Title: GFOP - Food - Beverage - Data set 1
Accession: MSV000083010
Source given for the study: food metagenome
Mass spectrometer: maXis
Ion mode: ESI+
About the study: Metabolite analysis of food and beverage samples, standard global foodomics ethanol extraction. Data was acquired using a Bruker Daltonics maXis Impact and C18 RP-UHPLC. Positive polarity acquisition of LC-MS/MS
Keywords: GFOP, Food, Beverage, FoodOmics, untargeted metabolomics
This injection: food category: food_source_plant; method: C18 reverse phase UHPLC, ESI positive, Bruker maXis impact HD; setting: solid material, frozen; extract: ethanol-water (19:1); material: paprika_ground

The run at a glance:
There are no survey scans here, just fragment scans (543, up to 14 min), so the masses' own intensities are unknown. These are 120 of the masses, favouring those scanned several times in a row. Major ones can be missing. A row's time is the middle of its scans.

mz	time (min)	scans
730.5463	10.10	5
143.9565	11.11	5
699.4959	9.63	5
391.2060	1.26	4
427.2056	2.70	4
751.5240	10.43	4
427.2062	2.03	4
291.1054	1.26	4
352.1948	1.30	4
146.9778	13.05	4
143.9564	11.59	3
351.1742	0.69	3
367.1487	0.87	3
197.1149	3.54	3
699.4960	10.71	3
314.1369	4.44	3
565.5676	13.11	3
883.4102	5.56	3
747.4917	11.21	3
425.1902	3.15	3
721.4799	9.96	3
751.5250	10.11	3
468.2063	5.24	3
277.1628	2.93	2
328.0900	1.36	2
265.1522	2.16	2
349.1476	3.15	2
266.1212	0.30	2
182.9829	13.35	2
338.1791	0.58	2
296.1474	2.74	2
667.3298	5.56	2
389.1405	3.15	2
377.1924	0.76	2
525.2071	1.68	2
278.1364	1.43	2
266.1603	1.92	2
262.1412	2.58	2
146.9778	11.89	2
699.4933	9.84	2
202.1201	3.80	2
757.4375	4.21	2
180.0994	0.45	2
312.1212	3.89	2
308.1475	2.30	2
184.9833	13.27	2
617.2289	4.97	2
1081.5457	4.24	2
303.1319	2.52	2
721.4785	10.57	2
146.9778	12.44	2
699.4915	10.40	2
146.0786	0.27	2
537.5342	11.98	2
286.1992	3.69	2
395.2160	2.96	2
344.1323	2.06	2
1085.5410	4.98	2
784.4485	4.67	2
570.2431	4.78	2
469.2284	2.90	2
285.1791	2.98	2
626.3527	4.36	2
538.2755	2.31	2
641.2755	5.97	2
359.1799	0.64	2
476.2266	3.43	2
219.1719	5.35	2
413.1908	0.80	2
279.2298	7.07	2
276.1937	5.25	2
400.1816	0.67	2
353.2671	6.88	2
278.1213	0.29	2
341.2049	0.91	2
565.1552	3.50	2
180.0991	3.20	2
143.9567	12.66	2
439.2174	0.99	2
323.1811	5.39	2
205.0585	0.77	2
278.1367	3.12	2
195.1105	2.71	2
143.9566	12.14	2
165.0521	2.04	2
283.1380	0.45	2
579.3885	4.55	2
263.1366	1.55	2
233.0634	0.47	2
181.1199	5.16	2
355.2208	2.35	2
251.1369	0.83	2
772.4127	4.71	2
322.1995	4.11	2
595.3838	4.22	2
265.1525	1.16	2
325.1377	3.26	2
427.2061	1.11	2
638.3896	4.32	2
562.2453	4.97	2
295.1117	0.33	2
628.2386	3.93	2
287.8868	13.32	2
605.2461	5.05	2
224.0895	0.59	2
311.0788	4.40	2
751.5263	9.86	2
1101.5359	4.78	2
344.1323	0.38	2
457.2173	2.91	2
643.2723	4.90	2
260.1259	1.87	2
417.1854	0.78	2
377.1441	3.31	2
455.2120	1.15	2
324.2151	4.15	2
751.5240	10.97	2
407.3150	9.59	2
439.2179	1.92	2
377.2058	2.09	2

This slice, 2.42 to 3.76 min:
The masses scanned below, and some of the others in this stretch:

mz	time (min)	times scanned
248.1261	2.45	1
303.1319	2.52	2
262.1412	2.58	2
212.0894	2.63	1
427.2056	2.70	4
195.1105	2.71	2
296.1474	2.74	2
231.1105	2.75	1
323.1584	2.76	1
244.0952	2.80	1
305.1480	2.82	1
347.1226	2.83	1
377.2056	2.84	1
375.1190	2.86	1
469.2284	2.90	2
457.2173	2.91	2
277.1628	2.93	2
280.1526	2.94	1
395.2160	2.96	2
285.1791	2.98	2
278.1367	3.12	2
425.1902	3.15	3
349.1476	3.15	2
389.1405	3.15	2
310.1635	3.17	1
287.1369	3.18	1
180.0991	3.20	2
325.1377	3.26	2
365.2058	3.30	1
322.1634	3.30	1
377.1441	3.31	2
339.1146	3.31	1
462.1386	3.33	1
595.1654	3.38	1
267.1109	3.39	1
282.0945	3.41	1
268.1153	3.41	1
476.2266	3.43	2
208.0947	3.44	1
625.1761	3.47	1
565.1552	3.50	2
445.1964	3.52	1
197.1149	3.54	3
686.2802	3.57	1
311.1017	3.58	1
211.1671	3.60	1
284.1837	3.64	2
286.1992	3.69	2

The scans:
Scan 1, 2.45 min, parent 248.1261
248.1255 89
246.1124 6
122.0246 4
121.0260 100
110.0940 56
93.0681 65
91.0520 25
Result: Ion C14H18NO3+, likely [M+H]+ of C14H17NO3; structure open. Class: Benzene and substituted derivatives.
Candidates for C14H17NO3 [M+H]+, with the chance of each: [(1S,5R)-8-azabicyclo[3.2.1]octan-3-yl] 4-hydroxybenzoate, O=C(OC1CC2CCC(C1)N2)c1ccc(O)cc1 (in silico), p=0.10 | O=C(OC1CC2CCC(C1)N2)c1cccc(O)c1 (in silico), p=0.05 | none of these, p=0.85
Fragment ions: 91.0520 C7H7+ (loss of C7H11NO3) | 93.0681 C7H9+ (loss of C7H9NO3) | 110.0940 C7H12N+ (loss of C7H6O3) | 121.0260 C7H5O2+ (loss of C7H13NO) | 248.1255 C14H18NO3+ (precursor)

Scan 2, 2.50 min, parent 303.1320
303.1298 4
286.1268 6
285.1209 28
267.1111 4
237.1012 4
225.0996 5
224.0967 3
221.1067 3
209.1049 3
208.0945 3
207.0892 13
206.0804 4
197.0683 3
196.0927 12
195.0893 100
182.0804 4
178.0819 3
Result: [M+H]+ of C16H18N2O4; best candidate, uncertain: Aspergillspin B, OCC(O)C(O)CC(O)c1nccc2c1[nH]c1ccccc12. Class: Harmala alkaloids.
Candidates for C16H18N2O4 [M+H]+, with the chance of each: Aspergillspin B, OCC(O)C(O)CC(O)c1nccc2c1[nH]c1ccccc12, p=0.63 | none of these, p=0.37
Fragment ions: 195.0893 C13H11N2+ (loss of C3H8O4) | 206.0804 C11H12NO3+ (loss of C5H7NO) | 207.0892 C14H11N2+ | 225.0996 C14H13N2O+ (loss of C2H6O3) | 237.1012 C15H13N2O+ | 285.1209 C16H17N2O3+ (loss of H2O) | 303.1298 C16H19N2O4+ (precursor)

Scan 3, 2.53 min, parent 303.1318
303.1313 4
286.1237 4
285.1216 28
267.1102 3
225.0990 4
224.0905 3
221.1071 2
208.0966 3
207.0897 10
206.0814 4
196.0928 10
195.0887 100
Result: [M+H]+ of C16H18N2O4; best candidate, uncertain: Aspergillspin B, OCC(O)C(O)CC(O)c1nccc2c1[nH]c1ccccc12. Class: Harmala alkaloids.
Candidates for C16H18N2O4 [M+H]+, with the chance of each: Aspergillspin B, OCC(O)C(O)CC(O)c1nccc2c1[nH]c1ccccc12, p=0.63 | none of these, p=0.37
Fragment ions: 195.0887 C13H11N2+ (loss of C3H8O4) | 207.0897 C14H11N2+ | 225.0990 C14H13N2O+ (loss of C2H6O3) | 285.1216 C16H17N2O3+ (loss of H2O) | 303.1313 C16H19N2O4+ (precursor)

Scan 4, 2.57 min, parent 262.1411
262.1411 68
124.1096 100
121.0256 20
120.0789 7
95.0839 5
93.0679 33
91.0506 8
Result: Tentatively Cochlearine, CN1C2CCC1CC(OC(=O)c1cccc(O)c1)C2 or a related isomer (C15H19NO3, [M+H]+).
Candidates for C15H19NO3 [M+H]+, with the chance of each: Cochlearine, CN1C2CCC1CC(OC(=O)c1cccc(O)c1)C2, p=0.39 | O-(4-Hydroxybenzoyl)tropine, CN1C2CCC1CC(OC(=O)c1ccc(O)cc1)C2, p=0.30 | none of these, p=0.31
Fragment ions: 93.0679 C7H9+ (loss of C8H11NO3) | 95.0839 C7H11+ (loss of C8H9NO3) | 120.0789 C8H10N+ (loss of C7H10O3) | 121.0256 C7H5O2+ (loss of C8H15NO) | 124.1096 C8H14N+ (loss of C7H6O3) | 262.1411 C15H20NO3+ (precursor)

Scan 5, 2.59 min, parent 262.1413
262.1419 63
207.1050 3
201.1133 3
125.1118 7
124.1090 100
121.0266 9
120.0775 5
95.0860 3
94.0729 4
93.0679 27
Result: Tentatively Cochlearine, CN1C2CCC1CC(OC(=O)c1cccc(O)c1)C2 or a related isomer (C15H19NO3, [M+H]+).
Candidates for C15H19NO3 [M+H]+, with the chance of each: Cochlearine, CN1C2CCC1CC(OC(=O)c1cccc(O)c1)C2, p=0.39 | O-(4-Hydroxybenzoyl)tropine, CN1C2CCC1CC(OC(=O)c1ccc(O)cc1)C2, p=0.30 | none of these, p=0.31
Fragment ions: 93.0679 C7H9+ (loss of C8H11NO3) | 121.0266 C7H5O2+ (loss of C8H15NO) | 124.1090 C8H14N+ (loss of C7H6O3) | 262.1419 C15H20NO3+ (precursor)

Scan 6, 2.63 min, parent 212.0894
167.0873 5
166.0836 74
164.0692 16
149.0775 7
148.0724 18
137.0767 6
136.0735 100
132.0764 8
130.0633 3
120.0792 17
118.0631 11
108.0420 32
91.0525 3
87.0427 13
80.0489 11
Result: Ion C10H14NO4+, likely [M+H]+ of C10H13NO4; structure open.
Candidates for C10H13NO4 [M+H]+, with the chance of each: 4-[2-formyl-5-(hydroxymethyl)pyrrol-1-yl]butanoic acid, O=Cc1ccc(CO)n1CCCC(=O)O, p=0.33 | 2-[2-formyl-5-(hydroxymethyl)pyrrol-1-yl]butanoic acid, CCC(C(=O)O)n1c(C=O)ccc1CO, p=0.04 | none of these, p=0.63
Fragment ions: 80.0489 C5H6N+ (loss of C5H8O4) | 87.0427 C4H7O2+ (loss of C6H7NO2) | 108.0420 C6H6NO+ (loss of C4H8O3) | 118.0631 C8H8N+ (loss of C2H6O4) | 120.0792 C8H10N+ (loss of C2H4O4) | 136.0735 C8H10NO+ (loss of C2H4O3) | 148.0724 C9H10NO+ (loss of CH2O2 + H2O) | 164.0692 C9H10NO2+ (loss of CH4O2) | 166.0836 C9H12NO2+ (loss of CH2O2)

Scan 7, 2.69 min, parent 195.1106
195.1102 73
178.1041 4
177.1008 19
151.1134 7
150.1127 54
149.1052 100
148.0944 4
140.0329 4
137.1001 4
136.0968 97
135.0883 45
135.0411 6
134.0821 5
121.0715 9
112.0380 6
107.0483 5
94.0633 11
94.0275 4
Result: Ion C10H15N2O2+, likely [M+H]+ of C10H14N2O2; structure open. Class: Diazines.
Fragment ions: 94.0633 C6H8N+ (loss of C4H7NO2) | 107.0483 C7H7O+ (loss of C3H8N2O) | 112.0380 C5H6NO2+ (loss of C5H9N) | 135.0411 C8H7O2+ (loss of C2H8N2) | 149.1052 C9H13N2+ (loss of CH2O2) | 177.1008 C10H13N2O+ (loss of H2O) | 195.1102 C10H15N2O2+ (precursor)

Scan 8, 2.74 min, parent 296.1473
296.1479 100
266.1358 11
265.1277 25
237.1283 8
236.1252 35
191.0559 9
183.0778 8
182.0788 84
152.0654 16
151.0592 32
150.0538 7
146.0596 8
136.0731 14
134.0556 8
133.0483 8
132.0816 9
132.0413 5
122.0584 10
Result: Composition C15H22NO5+; not identified further.
Fragment ions: 122.0584 C7H8NO+ (loss of C8H14O4) | 132.0413 C8H6NO+ (loss of C7H16O4) | 133.0483 C5H9O4+ (loss of C10H13NO) | 136.0731 C8H10NO+ (loss of C7H12O4) | 146.0596 C9H8NO+ (loss of C6H14O4) | 150.0538 C8H8NO2+ (loss of C7H14O3) | 151.0592 C5H11O5+ (loss of C10H11N) | 182.0788 C9H12NO3+ (loss of C6H10O2) | 183.0778 C13H11O+ | 236.1252 C13H18NO3+ (loss of C2H4O2) | 266.1358 C14H20NO4+ (loss of CH2O) | 296.1479 C15H22NO5+ (precursor)

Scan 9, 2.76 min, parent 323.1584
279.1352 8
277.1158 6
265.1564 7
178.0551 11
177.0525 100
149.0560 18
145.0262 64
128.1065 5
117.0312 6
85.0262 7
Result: Ion C16H23N2O5+, likely [M+H]+ of C16H22N2O5; structure open. Class: Cinnamic acids and derivatives.
Candidates for C16H22N2O5 [M+H]+, with the chance of each: Feruloyl lysine, COc1cc(C=CC(=O)NCCCCC(N)C(=O)O)ccc1O (in silico), p=0.12 | COc1cc(C=CC(=O)NC(CCCCN)C(=O)O)ccc1O (in silico), p=0.03 | none of these, p=0.85
Fragment ions: 85.0262 C4H5O2+ | 117.0312 C8H5O+ | 128.1065 C7H14NO+ (loss of C9H9NO4) | 145.0262 C9H5O2+ (loss of C7H18N2O3) | 177.0525 C10H9O3+ (loss of C6H14N2O2) | 277.1158 C14H17N2O4+ (loss of C2H6O)

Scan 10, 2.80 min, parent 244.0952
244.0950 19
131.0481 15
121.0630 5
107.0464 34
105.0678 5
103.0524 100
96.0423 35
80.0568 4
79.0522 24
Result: Composition C14H14NO3+; not identified further.
Fragment ions: 79.0522 C6H7+ (loss of C8H7NO3) | 96.0423 C5H6NO+ (loss of C9H8O2) | 103.0524 C8H7+ (loss of C6H7NO3) | 105.0678 C8H9+ (loss of C6H5NO3) | 107.0464 C7H7O+ (loss of C7H7NO2) | 121.0630 C8H9O+ (loss of C6H5NO2) | 131.0481 C9H7O+ (loss of C5H7NO2) | 244.0950 C14H14NO3+ (precursor)

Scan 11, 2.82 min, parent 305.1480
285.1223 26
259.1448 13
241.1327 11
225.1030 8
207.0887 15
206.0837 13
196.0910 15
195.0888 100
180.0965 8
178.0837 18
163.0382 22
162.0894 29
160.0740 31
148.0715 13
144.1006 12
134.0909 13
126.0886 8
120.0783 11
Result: Ion formula probably C16H21N2O4+.
Candidates for C16H20N2O4 [M+H]+, with the chance of each: O=C(O)CCCC(=O)N1CC2CC(C1)c1cccc(=O)n1C2, p=0.23 | none of these, p=0.77
Fragment ions: 120.0783 C8H10N+ (loss of C8H11NO4) | 126.0886 C7H12NO+ (loss of C9H9NO3) | 144.1006 C7H14NO2+ (loss of C9H7NO2) | 160.0740 C10H10NO+ (loss of C6H11NO3) | 162.0894 C10H12NO+ (loss of C6H9NO3) | 163.0382 C9H7O3+ (loss of C7H14N2O) | 178.0837 C10H12NO2+ (loss of C6H9NO2) | 195.0888 C13H11N2+ | 207.0887 C14H11N2+ | 241.1327 C15H17N2O+ (loss of CH2O2 + H2O)

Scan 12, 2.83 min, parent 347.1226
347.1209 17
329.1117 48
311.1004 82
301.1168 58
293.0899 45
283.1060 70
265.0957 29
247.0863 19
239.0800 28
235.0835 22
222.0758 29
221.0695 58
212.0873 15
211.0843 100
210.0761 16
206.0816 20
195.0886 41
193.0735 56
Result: Ion C17H19N2O6+, likely [M+H]+ of C17H18N2O6; structure open.
Candidates for C17H18N2O6 [M+H]+, with the chance of each: O=C(O)c1cc2c([nH]c3ccccc32)c(C(O)CC(O)C(O)CO)n1 (in silico), p=0.14 | none of these, p=0.86
Fragment ions: 193.0735 C13H9N2+ (loss of C4H10O6) | 195.0886 C13H11N2+ (loss of C4H8O6) | 211.0843 C13H11N2O+ (loss of C4H8O5) | 221.0695 C14H9N2O+ | 235.0835 C15H11N2O+ | 239.0800 C14H11N2O2+ (loss of C3H8O4) | 247.0863 C16H11N2O+ | 265.0957 C16H13N2O2+ | 283.1060 C16H15N2O3+ (loss of CH2O2 + H2O) | 293.0899 C17H13N2O3+ (loss of 3 H2O) | 301.1168 C16H17N2O4+ (loss of CH2O2) | 311.1004 C17H15N2O4+ (loss of 2 H2O) | 329.1117 C17H17N2O5+ (loss of H2O) | 347.1209 C17H19N2O6+ (precursor)

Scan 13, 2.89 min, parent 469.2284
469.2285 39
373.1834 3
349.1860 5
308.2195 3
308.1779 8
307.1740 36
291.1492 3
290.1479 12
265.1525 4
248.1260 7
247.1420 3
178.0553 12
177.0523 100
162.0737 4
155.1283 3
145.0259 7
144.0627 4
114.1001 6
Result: Ion C21H33N4O8+, likely [M+H]+ of C21H32N4O8; structure open.
Fragment ions: 114.1001 C5H12N3+ | 145.0259 C9H5O2+ | 177.0523 C10H9O3+ | 248.1260 C14H18NO3+ | 307.1740 C15H23N4O3+ (loss of C6H10O5) | 349.1860 C17H25N4O4+ (loss of C4H8O4) | 469.2285 C21H33N4O8+ (precursor)

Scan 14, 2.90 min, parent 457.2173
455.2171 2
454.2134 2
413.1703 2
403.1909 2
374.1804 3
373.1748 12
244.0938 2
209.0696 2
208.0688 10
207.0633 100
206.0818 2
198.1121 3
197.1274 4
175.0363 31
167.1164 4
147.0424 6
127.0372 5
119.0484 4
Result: Ion C21H33N2O9+, likely [M+H]+ of C21H32N2O9; structure open.
Candidates for C21H32N2O9 [M+H]+, with the chance of each: COc1cc(C=CC(=O)NCCCCNCC(=O)C(O)C(O)C(O)CO)cc(OC)c1O (in silico), p=0.21 | none of these, p=0.79
Fragment ions: 119.0484 C8H7O+ | 127.0372 C6H7O3+ | 147.0424 C9H7O2+ | 175.0363 C10H7O3+ | 207.0633 C11H11O4+ | 373.1748 C20H25N2O5+

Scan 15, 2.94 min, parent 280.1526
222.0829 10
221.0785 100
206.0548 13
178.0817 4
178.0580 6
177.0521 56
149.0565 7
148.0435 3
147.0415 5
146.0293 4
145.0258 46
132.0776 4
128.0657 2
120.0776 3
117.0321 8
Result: Likely Feruloylcholine, COc1cc(C=CC(=O)OCC[N+](C)(C)C)ccc1O (C15H22NO4, [M]+). Class: Cinnamic acids and derivatives.
Candidates for C15H22NO4 [M]+, with the chance of each: Feruloylcholine, COc1cc(C=CC(=O)OCC[N+](C)(C)C)ccc1O, p=0.76 | COc1ccc(C=CC(=O)OCC[N+](C)(C)C)cc1O, p=0.05 | none of these, p=0.19
Fragment ions: 117.0321 C8H5O+ (loss of C7H17NO3) | 132.0776 C9H10N+ (loss of C6H12O4) | 145.0258 C9H5O2+ | 147.0415 C9H7O2+ coumaroyl acylium | 149.0565 C9H9O2+ (loss of C6H13NO2) | 177.0521 C10H9O3+ feruloyl acylium | 221.0785 C12H13O4+ (loss of C3H9N)

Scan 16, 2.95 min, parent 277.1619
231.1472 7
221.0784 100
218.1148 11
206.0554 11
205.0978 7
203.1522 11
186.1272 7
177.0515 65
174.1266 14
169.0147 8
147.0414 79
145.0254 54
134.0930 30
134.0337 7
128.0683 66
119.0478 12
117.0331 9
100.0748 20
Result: Composition C14H21N4O2+; not identified further. Class: Cinnamic acids and derivatives. A better scan would help confirm this.
Fragment ions: 100.0748 C5H10NO+ (loss of C9H11N3O) | 117.0331 C8H5O+ (loss of C6H16N4O) | 119.0478 C8H7O+ (loss of C6H14N4O) | 128.0683 C6H10NO2+ (loss of C8H11N3) | 134.0337 C6H4N3O+ (loss of C8H17NO) | 147.0414 C9H7O2+ (loss of C5H14N4) | 174.1266 C12H16N+ (loss of C2H5N3O2) | 186.1272 C13H16N+ (loss of CH5N3O2) | 203.1522 C13H19N2+ (loss of CH2N2O2) | 218.1148 C13H16NO2+ (loss of CH5N3)

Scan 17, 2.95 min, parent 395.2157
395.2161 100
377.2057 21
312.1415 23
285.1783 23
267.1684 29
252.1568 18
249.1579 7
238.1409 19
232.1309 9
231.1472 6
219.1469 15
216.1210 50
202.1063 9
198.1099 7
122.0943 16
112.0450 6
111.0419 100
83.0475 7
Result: Ion C20H31N2O6+, likely [M+H]+ of C20H30N2O6; structure open.
Fragment ions: 83.0475 C5H7O+ | 111.0419 C6H7O2+ | 122.0943 C8H12N+ | 198.1099 C10H16NO3+ (loss of C10H15NO3) | 202.1063 C9H16NO4+ (loss of C11H15NO2) | 216.1210 C10H18NO4+ (loss of C10H13NO2) | 219.1469 C13H19N2O+ (loss of C7H12O5) | 231.1472 C14H19N2O+ (loss of C6H12O5) | 232.1309 C14H18NO2+ (loss of C6H13NO4) | 238.1409 C13H20NO3+ (loss of C7H11NO3) | 249.1579 C14H21N2O2+ (loss of C6H10O4) | 252.1568 C14H22NO3+ (loss of C6H9NO3) | 267.1684 C14H23N2O3+ (loss of C6H8O3) | 285.1783 C14H25N2O4+ (loss of C6H6O2) | 312.1415 C15H22NO6+ (loss of C5H9N) | 377.2057 C20H29N2O5+ (loss of H2O) | 395.2161 C20H31N2O6+ (precursor)

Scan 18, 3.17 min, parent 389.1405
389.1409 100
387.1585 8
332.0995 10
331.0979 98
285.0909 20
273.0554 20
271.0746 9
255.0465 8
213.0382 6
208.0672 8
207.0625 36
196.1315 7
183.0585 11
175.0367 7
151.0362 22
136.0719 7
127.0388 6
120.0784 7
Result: Ion formula probably C15H26NaO10+. A better scan would help confirm this.

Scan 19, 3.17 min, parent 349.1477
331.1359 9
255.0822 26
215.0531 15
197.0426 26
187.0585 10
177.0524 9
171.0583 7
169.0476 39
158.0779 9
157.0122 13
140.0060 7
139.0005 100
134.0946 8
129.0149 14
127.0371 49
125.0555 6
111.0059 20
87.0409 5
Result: Candidate ion formulas, none certain: C16H21N4O5+ 0.30. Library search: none.

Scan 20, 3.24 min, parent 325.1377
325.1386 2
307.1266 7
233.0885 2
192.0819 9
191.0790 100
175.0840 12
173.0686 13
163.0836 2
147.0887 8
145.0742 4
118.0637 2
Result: Likely Quinoxalinedione + 2Methyl +, Cc1cc2[nH]c(=O)c(=O)n(CC(O)C(O)C(O)CO)c2cc1C (C15H20N2O6, [M+H]+). Class: Diazanaphthalenes.
Candidates for C15H20N2O6 [M+H]+, with the chance of each: Quinoxalinedione + 2Methyl +, Cc1cc2[nH]c(=O)c(=O)n(CC(O)C(O)C(O)CO)c2cc1C, p=0.79 | Cc1cc2[nH]c(=O)c(=O)[nH]c2c(CC(O)C(O)C(O)CO)c1C, p=0.05 | none of these, p=0.16
Fragment ions: 147.0887 C9H11N2+ (loss of C6H10O6) | 173.0686 C10H9N2O+ (loss of C5H12O5) | 175.0840 C10H11N2O+ (loss of C5H10O5) | 191.0790 C10H11N2O2+ (loss of C5H10O4) | 307.1266 C15H19N2O5+ (loss of H2O) | 325.1386 C15H21N2O6+ (precursor)

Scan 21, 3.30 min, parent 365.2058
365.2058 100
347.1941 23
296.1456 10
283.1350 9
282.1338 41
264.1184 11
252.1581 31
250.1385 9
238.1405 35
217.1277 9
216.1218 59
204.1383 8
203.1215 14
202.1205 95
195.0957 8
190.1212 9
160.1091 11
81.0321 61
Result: Precursor loses H2O to 347.1941. Candidate ion formulas, none certain: C19H29N2O5+ 0.55. If right, neutral C19H28N2O5, [M+H]+. If C19H29N2O5+: peaks explained: 347.1941 C19H27N2O4+, 296.1456 C15H22NO5+, 264.1184 C14H18NO4+, 252.1581 C14H22NO3+, 250.1385 C14H20NO3+, 238.1405 C13H20NO3+, 216.1218 C10H18NO4+, 204.1383 C13H18NO+, 202.1205 C13H16NO+, 195.0957 C6H15N2O5+, 190.1212 C12H16NO+, 160.1091 C11H14N+, 81.0321 C5H5O+. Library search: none.

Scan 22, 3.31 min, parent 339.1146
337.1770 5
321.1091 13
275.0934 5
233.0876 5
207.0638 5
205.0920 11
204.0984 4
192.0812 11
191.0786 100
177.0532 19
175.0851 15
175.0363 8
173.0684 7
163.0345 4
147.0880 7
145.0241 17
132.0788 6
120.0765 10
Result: Ion formula probably C15H19N2O7+. A better scan would help confirm this.
Fragment ions: 132.0788 C9H10N+ | 145.0241 C4H5N2O4+ (loss of C11H14O3) | 163.0345 C4H7N2O5+ (loss of C11H12O2) | 173.0684 C10H9N2O+ (loss of C5H10O6) | 175.0363 C10H7O3+ (loss of C5H12N2O4) | 175.0851 C10H11N2O+ (loss of C5H8O6) | 177.0532 C10H9O3+ (loss of C5H10N2O4) | 191.0786 C10H11N2O2+ (loss of C5H8O5) | 204.0984 C12H14NO2+ (loss of C3H5NO5) | 207.0638 C11H11O4+ (loss of C4H8N2O3) | 233.0876 C12H13N2O3+ (loss of C3H6O4)

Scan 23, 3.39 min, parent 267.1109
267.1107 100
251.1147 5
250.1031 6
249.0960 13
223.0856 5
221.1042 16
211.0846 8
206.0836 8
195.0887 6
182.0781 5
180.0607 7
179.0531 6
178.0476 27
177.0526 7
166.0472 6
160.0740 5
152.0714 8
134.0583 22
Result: Possibly a dimer of the ion at 134.0583. Precursor loses CH2O2 to 221.1042. No confident formula. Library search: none.

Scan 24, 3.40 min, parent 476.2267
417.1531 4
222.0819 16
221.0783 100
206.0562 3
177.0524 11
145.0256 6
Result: Ion formula probably C25H34NO8+.
Fragment ions: 145.0256 C9H5O2+ | 177.0524 C10H9O3+ | 221.0783 C12H13O4+

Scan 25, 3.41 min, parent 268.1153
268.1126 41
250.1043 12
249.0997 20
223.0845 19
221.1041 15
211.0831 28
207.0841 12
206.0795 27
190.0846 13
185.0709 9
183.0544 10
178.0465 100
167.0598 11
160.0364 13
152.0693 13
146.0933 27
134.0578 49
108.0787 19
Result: Ion formula probably C13H18NO5+. A better scan would help confirm this.
Fragment ions: 108.0787 C7H10N+ (loss of C6H8O5) | 134.0578 C8H8NO+ (loss of C5H10O4) | 146.0933 C10H12N+ (loss of C3H6O5) | 152.0693 C8H10NO2+ (loss of C5H8O3) | 178.0465 C9H8NO3+ (loss of C4H10O2) | 190.0846 C11H12NO2+ (loss of C2H6O3) | 206.0795 C11H12NO3+ (loss of C2H6O2) | 250.1043 C13H16NO4+ (loss of H2O) | 268.1126 C13H18NO5+ (precursor)

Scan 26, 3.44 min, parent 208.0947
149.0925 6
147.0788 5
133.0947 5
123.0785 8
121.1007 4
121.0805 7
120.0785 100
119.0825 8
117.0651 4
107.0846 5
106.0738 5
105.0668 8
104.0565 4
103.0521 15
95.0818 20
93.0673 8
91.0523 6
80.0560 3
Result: Likely N-acetylphenylalanine, CC(=O)NC(Cc1ccccc1)C(=O)O (C11H13NO3, [M+H]+). Class: Carboxylic acids and derivatives. A better scan would help confirm this.
Candidates for C11H13NO3 [M+H]+, with the chance of each: N-acetylphenylalanine, CC(=O)NC(Cc1ccccc1)C(=O)O, p=0.75 | none of these, p=0.25
Fragment ions: 91.0523 C7H7+ benzyl/tropylium | 93.0673 C7H9+ (loss of C4H5NO3) | 103.0521 C8H7+ (loss of C3H7NO3) | 107.0846 C8H11+ (loss of C3H3NO3) | 119.0825 C9H11+ (loss of C2H3NO3) | 120.0785 C8H10N+ phenylalanine immonium | 121.1007 C9H13+ (loss of C2HNO3) | 123.0785 C8H11O+ (loss of C3H3NO2) | 147.0788 C10H11O+ (loss of CH3NO2)

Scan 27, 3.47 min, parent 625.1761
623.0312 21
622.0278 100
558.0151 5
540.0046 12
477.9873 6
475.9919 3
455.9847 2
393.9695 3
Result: Composition C28H33O16+; not identified further. Much of the strong signal is not assigned to this ion.

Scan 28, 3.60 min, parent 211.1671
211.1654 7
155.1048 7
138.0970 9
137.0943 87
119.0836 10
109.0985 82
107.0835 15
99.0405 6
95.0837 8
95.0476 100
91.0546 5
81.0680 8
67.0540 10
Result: Ion C13H23O2+, likely [M+H]+ of C13H22O2; structure open.
Fragment ions: 67.0540 C5H7+ (loss of C8H16O2) | 81.0680 C6H9+ (loss of C7H14O2) | 91.0546 C7H7+ | 95.0476 C6H7O+ (loss of C7H16O) | 95.0837 C7H11+ (loss of C6H12O2) | 107.0835 C8H11+ (loss of C5H12O2) | 109.0985 C8H13+ (loss of C5H10O2) | 137.0943 C9H13O+ (loss of C4H10O) | 155.1048 C9H15O2+ (loss of C4H8) | 211.1654 C13H23O2+ (precursor)

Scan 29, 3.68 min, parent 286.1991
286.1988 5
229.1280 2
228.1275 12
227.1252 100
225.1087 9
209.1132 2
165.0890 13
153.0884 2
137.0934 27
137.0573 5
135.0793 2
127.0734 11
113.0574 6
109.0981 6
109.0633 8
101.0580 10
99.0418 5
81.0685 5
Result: Composition C15H28NO4+; not identified further.
Fragment ions: 81.0685 C6H9+ | 99.0418 C5H7O2+ (loss of C10H21NO2) | 101.0580 C5H9O2+ (loss of C10H19NO2) | 109.0633 C7H9O+ (loss of C8H19NO3) | 113.0574 C6H9O2+ (loss of C9H19NO2) | 127.0734 C7H11O2+ (loss of C8H17NO2) | 137.0573 C8H9O2+ | 137.0934 C9H13O+ (loss of C6H15NO3) | 227.1252 C12H19O4+ (loss of C3H9N) | 286.1988 C15H28NO4+ (precursor)

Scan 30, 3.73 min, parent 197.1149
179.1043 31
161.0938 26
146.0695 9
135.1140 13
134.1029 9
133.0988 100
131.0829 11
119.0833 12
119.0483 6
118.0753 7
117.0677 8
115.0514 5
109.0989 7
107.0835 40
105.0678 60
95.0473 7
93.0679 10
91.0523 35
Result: Likely Loliolide, CC1(C)CC(O)CC2(C)OC(=O)C=C12 (C11H16O3, [M+H]+).
Candidates for C11H16O3 [M+H]+, with the chance of each: Loliolide, CC1(C)CC(O)CC2(C)OC(=O)C=C12, p=0.88 | none of these, p=0.12
Fragment ions: 91.0523 C7H7+ (loss of C4H10O3) | 93.0679 C7H9+ (loss of C4H8O3) | 95.0473 C6H7O+ (loss of C5H10O2) | 105.0678 C8H9+ (loss of C3H8O3) | 107.0835 C8H11+ (loss of C3H6O3) | 109.0989 C8H13+ (loss of C3H4O3) | 115.0514 C9H7+ | 117.0677 C9H9+ | 119.0483 C8H7O+ | 119.0833 C9H11+ (loss of C2H6O3) | 131.0829 C10H11+ | 133.0988 C10H13+ (loss of CH2O2 + H2O) | 135.1140 C10H15+ (loss of CH2O3) | 161.0938 C11H13O+ (loss of 2 H2O) | 179.1043 C11H15O2+ (loss of H2O)

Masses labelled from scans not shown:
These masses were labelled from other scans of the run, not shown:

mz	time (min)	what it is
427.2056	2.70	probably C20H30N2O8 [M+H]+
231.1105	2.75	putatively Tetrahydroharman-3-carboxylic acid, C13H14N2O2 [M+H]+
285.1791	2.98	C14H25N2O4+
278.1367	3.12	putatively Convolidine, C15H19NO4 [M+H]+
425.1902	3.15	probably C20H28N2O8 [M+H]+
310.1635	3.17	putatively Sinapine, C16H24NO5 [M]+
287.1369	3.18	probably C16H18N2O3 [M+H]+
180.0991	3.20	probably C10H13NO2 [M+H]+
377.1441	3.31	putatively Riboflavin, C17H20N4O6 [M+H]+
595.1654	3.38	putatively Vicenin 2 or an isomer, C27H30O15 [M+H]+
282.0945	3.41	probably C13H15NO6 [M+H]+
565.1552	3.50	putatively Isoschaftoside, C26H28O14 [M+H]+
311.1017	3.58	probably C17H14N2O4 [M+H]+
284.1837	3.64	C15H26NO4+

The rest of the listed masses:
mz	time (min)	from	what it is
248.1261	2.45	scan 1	probably C14H17NO3 [M+H]+
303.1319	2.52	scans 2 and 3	tentatively Aspergillspin B, C16H18N2O4 [M+H]+
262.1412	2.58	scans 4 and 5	tentatively Cochlearine or an isomer, C15H19NO3 [M+H]+
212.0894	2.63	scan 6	probably C10H13NO4 [M+H]+
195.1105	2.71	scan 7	probably C10H14N2O2 [M+H]+
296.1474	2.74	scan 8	C15H22NO5+
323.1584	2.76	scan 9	probably C16H22N2O5 [M+H]+
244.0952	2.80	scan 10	C14H14NO3+
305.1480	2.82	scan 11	tentatively C16H21N2O4+
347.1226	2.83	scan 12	probably C17H18N2O6 [M+H]+
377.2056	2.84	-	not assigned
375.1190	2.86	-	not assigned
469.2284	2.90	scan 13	probably C21H32N4O8 [M+H]+
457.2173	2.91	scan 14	probably C21H32N2O9 [M+H]+
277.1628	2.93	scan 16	probably C14H21N4O2+
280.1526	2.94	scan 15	likely Feruloylcholine, C15H22NO4 [M]+
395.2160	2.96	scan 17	probably C20H30N2O6 [M+H]+
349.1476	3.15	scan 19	not assigned
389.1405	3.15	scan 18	tentatively C15H26NaO10+
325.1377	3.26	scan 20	likely Quinoxalinedione + 2Methyl +, C15H20N2O6 [M+H]+
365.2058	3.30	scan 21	not assigned
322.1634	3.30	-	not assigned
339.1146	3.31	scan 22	tentatively C15H19N2O7+
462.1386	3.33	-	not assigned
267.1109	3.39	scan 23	not assigned
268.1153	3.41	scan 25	tentatively C13H18NO5+
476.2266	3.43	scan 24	tentatively C25H34NO8+
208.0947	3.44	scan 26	likely N-acetylphenylalanine, C11H13NO3 [M+H]+
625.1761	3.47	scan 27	probably C28H33O16+ (the spectrum may be mixed)
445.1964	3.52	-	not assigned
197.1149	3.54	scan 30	likely Loliolide, C11H16O3 [M+H]+
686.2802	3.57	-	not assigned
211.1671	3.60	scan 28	probably C13H22O2 [M+H]+
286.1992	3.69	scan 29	C15H28NO4+